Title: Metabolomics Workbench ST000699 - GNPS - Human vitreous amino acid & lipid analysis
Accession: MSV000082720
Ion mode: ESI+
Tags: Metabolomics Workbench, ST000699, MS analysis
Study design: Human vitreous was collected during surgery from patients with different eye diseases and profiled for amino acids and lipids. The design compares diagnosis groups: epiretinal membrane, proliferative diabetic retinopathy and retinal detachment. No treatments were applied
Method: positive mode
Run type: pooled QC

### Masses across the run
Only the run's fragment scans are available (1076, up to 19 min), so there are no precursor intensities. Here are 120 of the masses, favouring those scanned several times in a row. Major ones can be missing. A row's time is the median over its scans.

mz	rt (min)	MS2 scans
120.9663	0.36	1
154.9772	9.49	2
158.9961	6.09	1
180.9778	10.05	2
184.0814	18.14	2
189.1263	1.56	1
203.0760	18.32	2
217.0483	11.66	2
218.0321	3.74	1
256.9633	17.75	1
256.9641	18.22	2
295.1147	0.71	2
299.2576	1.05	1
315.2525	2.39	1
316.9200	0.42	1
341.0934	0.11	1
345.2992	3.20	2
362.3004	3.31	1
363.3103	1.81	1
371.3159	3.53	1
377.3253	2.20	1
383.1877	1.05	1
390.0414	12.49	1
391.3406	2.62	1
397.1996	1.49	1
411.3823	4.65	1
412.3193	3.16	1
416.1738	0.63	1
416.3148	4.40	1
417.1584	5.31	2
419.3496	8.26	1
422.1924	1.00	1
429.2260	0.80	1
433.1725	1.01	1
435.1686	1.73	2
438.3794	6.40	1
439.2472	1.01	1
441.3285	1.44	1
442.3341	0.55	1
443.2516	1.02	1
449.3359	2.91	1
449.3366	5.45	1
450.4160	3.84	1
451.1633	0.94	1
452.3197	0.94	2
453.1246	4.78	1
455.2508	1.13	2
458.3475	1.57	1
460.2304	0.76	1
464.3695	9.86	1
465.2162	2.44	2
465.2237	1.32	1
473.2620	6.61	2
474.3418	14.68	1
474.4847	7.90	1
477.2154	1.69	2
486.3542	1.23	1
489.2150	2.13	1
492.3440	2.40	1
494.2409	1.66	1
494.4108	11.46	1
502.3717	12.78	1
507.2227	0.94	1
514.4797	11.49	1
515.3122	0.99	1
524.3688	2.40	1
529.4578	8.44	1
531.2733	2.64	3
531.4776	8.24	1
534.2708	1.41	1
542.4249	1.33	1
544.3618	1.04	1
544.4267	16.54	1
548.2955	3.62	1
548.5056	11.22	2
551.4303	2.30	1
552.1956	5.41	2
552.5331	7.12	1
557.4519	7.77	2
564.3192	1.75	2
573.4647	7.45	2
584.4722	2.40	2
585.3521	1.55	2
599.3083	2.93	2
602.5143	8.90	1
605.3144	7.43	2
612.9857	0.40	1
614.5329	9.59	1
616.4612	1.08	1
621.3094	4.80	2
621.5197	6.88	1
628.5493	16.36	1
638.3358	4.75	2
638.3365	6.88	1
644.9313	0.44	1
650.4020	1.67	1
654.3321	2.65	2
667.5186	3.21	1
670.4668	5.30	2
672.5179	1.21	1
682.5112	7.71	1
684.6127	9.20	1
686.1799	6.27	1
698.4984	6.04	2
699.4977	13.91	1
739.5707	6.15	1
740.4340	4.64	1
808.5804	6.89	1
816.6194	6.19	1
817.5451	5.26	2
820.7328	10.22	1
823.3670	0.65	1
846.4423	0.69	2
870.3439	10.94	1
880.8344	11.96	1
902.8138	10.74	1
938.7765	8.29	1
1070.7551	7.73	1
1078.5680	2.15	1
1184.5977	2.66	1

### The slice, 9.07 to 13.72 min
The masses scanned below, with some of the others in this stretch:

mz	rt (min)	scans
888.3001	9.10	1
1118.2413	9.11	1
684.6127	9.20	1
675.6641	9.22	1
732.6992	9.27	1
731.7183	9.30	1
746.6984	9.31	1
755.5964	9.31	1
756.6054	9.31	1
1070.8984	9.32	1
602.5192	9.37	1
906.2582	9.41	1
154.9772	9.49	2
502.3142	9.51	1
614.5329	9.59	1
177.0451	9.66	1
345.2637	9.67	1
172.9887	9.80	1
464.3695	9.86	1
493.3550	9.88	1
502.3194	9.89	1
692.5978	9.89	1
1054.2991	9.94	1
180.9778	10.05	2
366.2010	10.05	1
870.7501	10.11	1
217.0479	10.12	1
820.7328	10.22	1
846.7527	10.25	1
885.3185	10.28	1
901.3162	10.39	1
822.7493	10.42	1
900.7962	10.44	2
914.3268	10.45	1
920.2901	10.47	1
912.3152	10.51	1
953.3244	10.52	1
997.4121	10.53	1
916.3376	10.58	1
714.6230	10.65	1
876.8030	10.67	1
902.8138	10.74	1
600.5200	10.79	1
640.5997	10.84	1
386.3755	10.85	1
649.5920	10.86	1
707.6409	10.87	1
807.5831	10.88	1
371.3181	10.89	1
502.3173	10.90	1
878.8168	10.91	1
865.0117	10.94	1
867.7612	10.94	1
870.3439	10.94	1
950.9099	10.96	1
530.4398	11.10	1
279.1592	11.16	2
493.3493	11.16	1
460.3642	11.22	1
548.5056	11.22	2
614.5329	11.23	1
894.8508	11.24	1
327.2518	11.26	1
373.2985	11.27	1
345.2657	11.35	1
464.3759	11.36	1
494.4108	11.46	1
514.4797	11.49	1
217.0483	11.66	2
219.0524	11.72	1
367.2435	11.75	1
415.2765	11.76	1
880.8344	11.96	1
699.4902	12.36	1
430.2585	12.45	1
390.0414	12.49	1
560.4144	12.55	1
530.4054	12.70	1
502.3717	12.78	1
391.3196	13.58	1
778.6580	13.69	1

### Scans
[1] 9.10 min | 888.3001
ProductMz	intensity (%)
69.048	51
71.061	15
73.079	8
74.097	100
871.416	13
Fragments with one fitting formula: 74.097 C4H12N+, 71.061 C3H7N2+.

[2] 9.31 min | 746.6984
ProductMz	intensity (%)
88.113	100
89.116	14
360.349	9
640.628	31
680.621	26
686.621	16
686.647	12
Fragments with one fitting formula: 88.113 C5H14N+. Tentative formulas, best first: C48H92NO4+ 0.20.

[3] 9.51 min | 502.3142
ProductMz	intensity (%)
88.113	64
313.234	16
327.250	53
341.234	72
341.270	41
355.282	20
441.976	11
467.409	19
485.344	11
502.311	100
No annotation.

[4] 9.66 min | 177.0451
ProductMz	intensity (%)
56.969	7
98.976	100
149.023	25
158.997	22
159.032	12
Reads as metal adduct ion.

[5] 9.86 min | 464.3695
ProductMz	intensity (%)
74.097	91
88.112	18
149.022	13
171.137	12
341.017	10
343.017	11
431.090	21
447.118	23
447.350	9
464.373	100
Best ion formula, uncertain: C28H50NO4+. This scan alone may not settle the call.
Peak assignments: 74.097 C4H12N+; 88.112 C5H14N+; 171.137 C10H19O2+; 447.350 C28H47O4+ (NH3 lost); 464.373 C28H50NO4+ precursor

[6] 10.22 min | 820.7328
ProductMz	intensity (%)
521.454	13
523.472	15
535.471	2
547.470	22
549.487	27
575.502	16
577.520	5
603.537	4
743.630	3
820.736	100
C51H98NO6+; most likely C51H94O6 as [M+NH4]+. No structure assigned.
Peak assignments: 521.454 C33H61O4+; 523.472 C33H63O4+; 535.471 C34H63O4+; 547.470 C35H63O4+; 549.487 C35H65O4+; 575.502 C37H67O4+; 577.520 C37H69O4+; 603.537 C39H71O4+; 820.736 C51H98NO6+ precursor

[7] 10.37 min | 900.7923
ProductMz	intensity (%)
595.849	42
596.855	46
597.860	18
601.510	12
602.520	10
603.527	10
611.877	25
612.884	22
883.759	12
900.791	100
Best ion formula, uncertain: C57H104NO6+. The selected precursor is its M+2 isotope peak.

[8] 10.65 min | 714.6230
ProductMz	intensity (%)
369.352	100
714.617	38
The ion is C49H80NO2+. Likely class: Steroids and steroid derivatives.
Peak assignments: 369.352 C27H45+; 714.617 C49H80NO2+ precursor

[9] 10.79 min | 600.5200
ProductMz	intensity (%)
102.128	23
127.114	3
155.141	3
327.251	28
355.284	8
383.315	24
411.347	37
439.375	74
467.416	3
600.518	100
The ion is C35H70NO6+. Likely class: Glycerolipids.
Peak assignments: 327.251 C19H35O4+; 355.284 C21H39O4+; 383.315 C23H43O4+; 411.347 C25H47O4+; 600.518 C35H70NO6+ precursor

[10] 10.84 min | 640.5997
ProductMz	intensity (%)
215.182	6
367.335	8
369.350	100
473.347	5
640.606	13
Level 3: CE 16:1 | C43H74O2 | [M+NH4]+. The chain is known only by its carbons and double bonds.
Peak assignments: 367.335 C27H43+; 369.350 C27H45+; 640.606 C43H78NO2+ precursor

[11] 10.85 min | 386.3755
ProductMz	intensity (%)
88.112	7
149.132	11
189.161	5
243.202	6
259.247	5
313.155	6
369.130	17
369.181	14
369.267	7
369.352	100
Best ion formula, uncertain: C27H48N+.
Peak assignments: 88.112 C5H14N+; 149.132 C11H17+; 369.352 C27H45+ (NH3 lost)

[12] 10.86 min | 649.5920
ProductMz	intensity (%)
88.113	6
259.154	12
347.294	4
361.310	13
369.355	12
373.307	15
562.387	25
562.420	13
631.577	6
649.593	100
The ion is C45H77O2+. This scan alone may not settle the call.

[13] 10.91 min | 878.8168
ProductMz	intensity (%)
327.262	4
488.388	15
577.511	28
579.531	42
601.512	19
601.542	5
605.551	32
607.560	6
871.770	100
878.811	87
Best ion formula, uncertain: C55H108NO6+.

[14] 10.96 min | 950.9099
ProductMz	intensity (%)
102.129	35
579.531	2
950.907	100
Best ion formula, uncertain: C60H120NO6+.
Peak assignments: 579.531 C37H71O4+; 950.907 C60H120NO6+ precursor

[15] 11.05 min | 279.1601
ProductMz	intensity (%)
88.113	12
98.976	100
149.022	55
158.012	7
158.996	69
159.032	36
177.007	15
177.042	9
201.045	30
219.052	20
Likely calcium adduct ion: CaC10H27N2O4+.

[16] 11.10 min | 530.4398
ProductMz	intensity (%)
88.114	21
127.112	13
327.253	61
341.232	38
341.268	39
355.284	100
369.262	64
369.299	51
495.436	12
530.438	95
Best ion formula, uncertain: C30H60NO6+.
Peak assignments: 127.112 C8H15O+; 327.253 C19H35O4+; 341.268 C20H37O4+; 355.284 C21H39O4+; 369.299 C22H41O4+; 530.438 C30H60NO6+ precursor

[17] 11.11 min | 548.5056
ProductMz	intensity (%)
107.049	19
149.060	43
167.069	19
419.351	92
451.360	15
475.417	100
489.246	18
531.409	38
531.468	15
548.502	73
[M+NH4]+ of C35H62O3; probably Irganox 1076, CCCCCCCCCCCCCCCCCCOC(=O)CCc1cc(C(C)(C)C)c(O)c(C(C)(C)C)c1 or a near isomer. Likely class: Fatty Acyls.
Ranked candidates for C35H62O3 [M+NH4]+: Irganox 1076, CCCCCCCCCCCCCCCCCCOC(=O)CCc1cc(C(C)(C)C)c(O)c(C(C)(C)C)c1 (39%); not listed (61%)
Peak assignments: 107.049 C7H7O+; 149.060 C9H9O2+; 167.069 C9H11O3+; 419.351 C27H47O3+; 475.417 C31H55O3+ (C4H11N lost); 548.502 C35H66NO3+ precursor

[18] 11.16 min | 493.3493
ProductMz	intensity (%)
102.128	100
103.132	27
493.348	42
Best ion formula, uncertain: C27H50NaO6+. This ion alone may not settle the call. Some main peaks are unassigned, so the spectrum may be mixed.

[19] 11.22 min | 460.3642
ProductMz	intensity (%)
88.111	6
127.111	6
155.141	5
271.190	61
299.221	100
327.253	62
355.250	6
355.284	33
Tentative formulas, best first: C25H50NO6+ 0.53. Under C25H50NO6+: assigned ions: 355.284 C21H39O4+, 327.253 C19H35O4+, 299.221 C17H31O4+, 271.190 C15H27O4+, 127.111 C8H15O+.

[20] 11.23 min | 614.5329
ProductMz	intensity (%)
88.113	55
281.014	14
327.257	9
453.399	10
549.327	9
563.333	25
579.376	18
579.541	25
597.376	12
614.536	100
Fragments with one fitting formula: 88.113 C5H14N+.

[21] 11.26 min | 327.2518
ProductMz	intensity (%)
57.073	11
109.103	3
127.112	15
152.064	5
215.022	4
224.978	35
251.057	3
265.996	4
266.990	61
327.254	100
Best ion formula, uncertain: C19H35O4+. May be an in-source fragment.

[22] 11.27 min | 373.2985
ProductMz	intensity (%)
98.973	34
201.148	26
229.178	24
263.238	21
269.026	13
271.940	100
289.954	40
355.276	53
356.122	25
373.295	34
Not annotated.

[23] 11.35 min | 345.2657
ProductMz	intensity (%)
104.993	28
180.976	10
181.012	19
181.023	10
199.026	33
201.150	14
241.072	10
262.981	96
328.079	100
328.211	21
Best ion formula, uncertain: C19H37O5+. Some main peaks are unassigned, so the spectrum may be mixed.

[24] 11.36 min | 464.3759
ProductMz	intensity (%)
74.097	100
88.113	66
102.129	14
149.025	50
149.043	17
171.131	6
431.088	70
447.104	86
Fragments with one fitting formula: 88.113 C5H14N+, 74.097 C4H12N+.

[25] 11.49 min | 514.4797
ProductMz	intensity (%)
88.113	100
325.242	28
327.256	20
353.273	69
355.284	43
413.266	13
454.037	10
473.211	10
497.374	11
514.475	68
Fragments with one fitting formula: 88.113 C5H14N+.

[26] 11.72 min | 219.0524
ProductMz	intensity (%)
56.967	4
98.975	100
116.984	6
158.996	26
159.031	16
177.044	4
Reads as metal adduct ion.

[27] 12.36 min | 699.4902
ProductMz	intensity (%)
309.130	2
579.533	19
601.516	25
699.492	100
Best ion formula, uncertain: C37H73NaO8P+. This scan alone may not settle the call.
Peak assignments: 579.533 C35H72NaO4+; 601.516 C37H70NaO4+ (H3PO4 lost); 699.492 C37H73NaO8P+ precursor

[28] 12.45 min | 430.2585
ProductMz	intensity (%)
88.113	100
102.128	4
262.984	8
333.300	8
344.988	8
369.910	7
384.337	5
Fragments with one fitting formula: 88.113 C5H14N+. Tentative formulas, best first: C25H36NO5+ 0.14.

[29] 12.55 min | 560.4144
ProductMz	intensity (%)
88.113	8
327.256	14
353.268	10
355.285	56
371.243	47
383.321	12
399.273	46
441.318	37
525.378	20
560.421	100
Losses from the precursor: H2O + NH3 to 525.378. Fragments with one fitting formula: 88.113 C5H14N+.

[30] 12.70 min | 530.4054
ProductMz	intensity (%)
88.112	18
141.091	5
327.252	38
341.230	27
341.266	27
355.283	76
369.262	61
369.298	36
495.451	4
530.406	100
Best ion formula, uncertain: C29H56NO7+.
Peak assignments: 141.091 C8H13O2+; 327.252 C19H35O4+; 341.230 C19H33O5+; 355.283 C21H39O4+; 369.262 C21H37O5+; 369.298 C22H41O4+; 530.406 C29H56NO7+ precursor

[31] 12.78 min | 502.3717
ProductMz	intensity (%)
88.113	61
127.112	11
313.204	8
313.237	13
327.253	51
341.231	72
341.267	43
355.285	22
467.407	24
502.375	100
Best ion formula, uncertain: C27H52NO7+.
Peak assignments: 127.112 C8H15O+; 313.237 C18H33O4+; 327.253 C19H35O4+; 341.231 C19H33O5+; 341.267 C20H37O4+; 355.285 C21H39O4+; 502.375 C27H52NO7+ precursor

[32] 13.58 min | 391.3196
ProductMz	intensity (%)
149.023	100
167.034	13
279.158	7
Best ion formula, uncertain: C25H43O3+. The call may need more than this one scan.

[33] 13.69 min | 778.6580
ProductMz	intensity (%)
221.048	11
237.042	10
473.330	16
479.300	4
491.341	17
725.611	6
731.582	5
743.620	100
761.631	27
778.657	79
Losses from the precursor: NH3 to 761.631, H2O + NH3 to 743.620.

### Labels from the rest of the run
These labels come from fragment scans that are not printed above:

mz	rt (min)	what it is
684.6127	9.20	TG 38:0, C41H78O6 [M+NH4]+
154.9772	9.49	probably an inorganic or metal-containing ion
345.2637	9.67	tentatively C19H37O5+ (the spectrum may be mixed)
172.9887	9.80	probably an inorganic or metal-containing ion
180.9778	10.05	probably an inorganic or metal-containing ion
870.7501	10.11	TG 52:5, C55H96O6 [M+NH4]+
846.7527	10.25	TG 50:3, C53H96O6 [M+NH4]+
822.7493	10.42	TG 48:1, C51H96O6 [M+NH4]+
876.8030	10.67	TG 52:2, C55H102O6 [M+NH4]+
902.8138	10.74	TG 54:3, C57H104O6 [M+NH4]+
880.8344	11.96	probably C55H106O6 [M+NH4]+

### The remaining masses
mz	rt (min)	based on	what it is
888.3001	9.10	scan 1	unknown
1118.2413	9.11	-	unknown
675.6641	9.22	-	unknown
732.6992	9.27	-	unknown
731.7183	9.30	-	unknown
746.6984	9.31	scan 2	unknown
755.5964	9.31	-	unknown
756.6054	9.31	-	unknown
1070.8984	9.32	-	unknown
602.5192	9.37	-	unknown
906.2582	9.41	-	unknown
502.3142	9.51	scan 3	unknown
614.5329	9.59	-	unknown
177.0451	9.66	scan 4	probably a metal adduct ion
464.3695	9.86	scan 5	tentatively C28H50NO4+
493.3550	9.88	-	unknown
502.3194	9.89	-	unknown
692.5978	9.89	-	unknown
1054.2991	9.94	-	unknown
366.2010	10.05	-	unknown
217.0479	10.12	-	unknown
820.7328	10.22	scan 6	probably C51H94O6 [M+NH4]+
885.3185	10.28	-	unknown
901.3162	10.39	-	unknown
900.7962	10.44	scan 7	perhaps an isotope peak of C57H104NO6+
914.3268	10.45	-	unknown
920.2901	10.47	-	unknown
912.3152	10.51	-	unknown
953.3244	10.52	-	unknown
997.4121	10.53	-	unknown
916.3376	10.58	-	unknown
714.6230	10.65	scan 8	C49H80NO2+
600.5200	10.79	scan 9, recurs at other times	C35H70NO6+ (perhaps background, or a peak's tail)
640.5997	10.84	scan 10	CE 16:1, C43H74O2 [M+NH4]+
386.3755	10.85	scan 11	tentatively C27H48N+
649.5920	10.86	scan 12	probably C45H77O2+
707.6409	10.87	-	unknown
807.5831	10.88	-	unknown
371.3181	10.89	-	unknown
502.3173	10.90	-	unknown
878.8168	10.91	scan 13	tentatively C55H108NO6+
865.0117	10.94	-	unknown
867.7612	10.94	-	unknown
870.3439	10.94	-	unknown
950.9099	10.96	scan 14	tentatively C60H120NO6+
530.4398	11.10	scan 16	tentatively C30H60NO6+
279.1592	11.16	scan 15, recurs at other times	probably a calcium adduct ion (perhaps background, or a peak's tail)
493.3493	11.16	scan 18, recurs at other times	tentatively C27H50NaO6+ (the spectrum may be mixed) (perhaps background, or a peak's tail)
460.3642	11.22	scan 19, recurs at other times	unknown (perhaps background, or a peak's tail)
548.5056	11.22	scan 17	likely Irganox 1076 or an isomer, C35H62O3 [M+NH4]+, usually a lab contaminant
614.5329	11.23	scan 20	unknown
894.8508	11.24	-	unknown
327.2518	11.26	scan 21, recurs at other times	tentatively C19H35O4+ (perhaps background, or a peak's tail)
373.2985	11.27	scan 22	unknown
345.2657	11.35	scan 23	tentatively C19H37O5+ (the spectrum may be mixed)
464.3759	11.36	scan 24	unknown
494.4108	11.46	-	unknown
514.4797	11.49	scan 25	unknown
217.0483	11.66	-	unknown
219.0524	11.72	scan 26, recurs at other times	probably a metal adduct ion (perhaps background, or a peak's tail)
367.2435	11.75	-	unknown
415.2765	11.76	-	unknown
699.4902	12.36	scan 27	tentatively C37H73NaO8P+
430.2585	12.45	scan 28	unknown
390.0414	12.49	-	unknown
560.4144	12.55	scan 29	unknown
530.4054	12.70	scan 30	tentatively C29H56NO7+
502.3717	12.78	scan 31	tentatively C27H52NO7+
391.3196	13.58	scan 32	tentatively C25H43O3+
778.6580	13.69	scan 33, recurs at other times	unknown (perhaps background, or a peak's tail)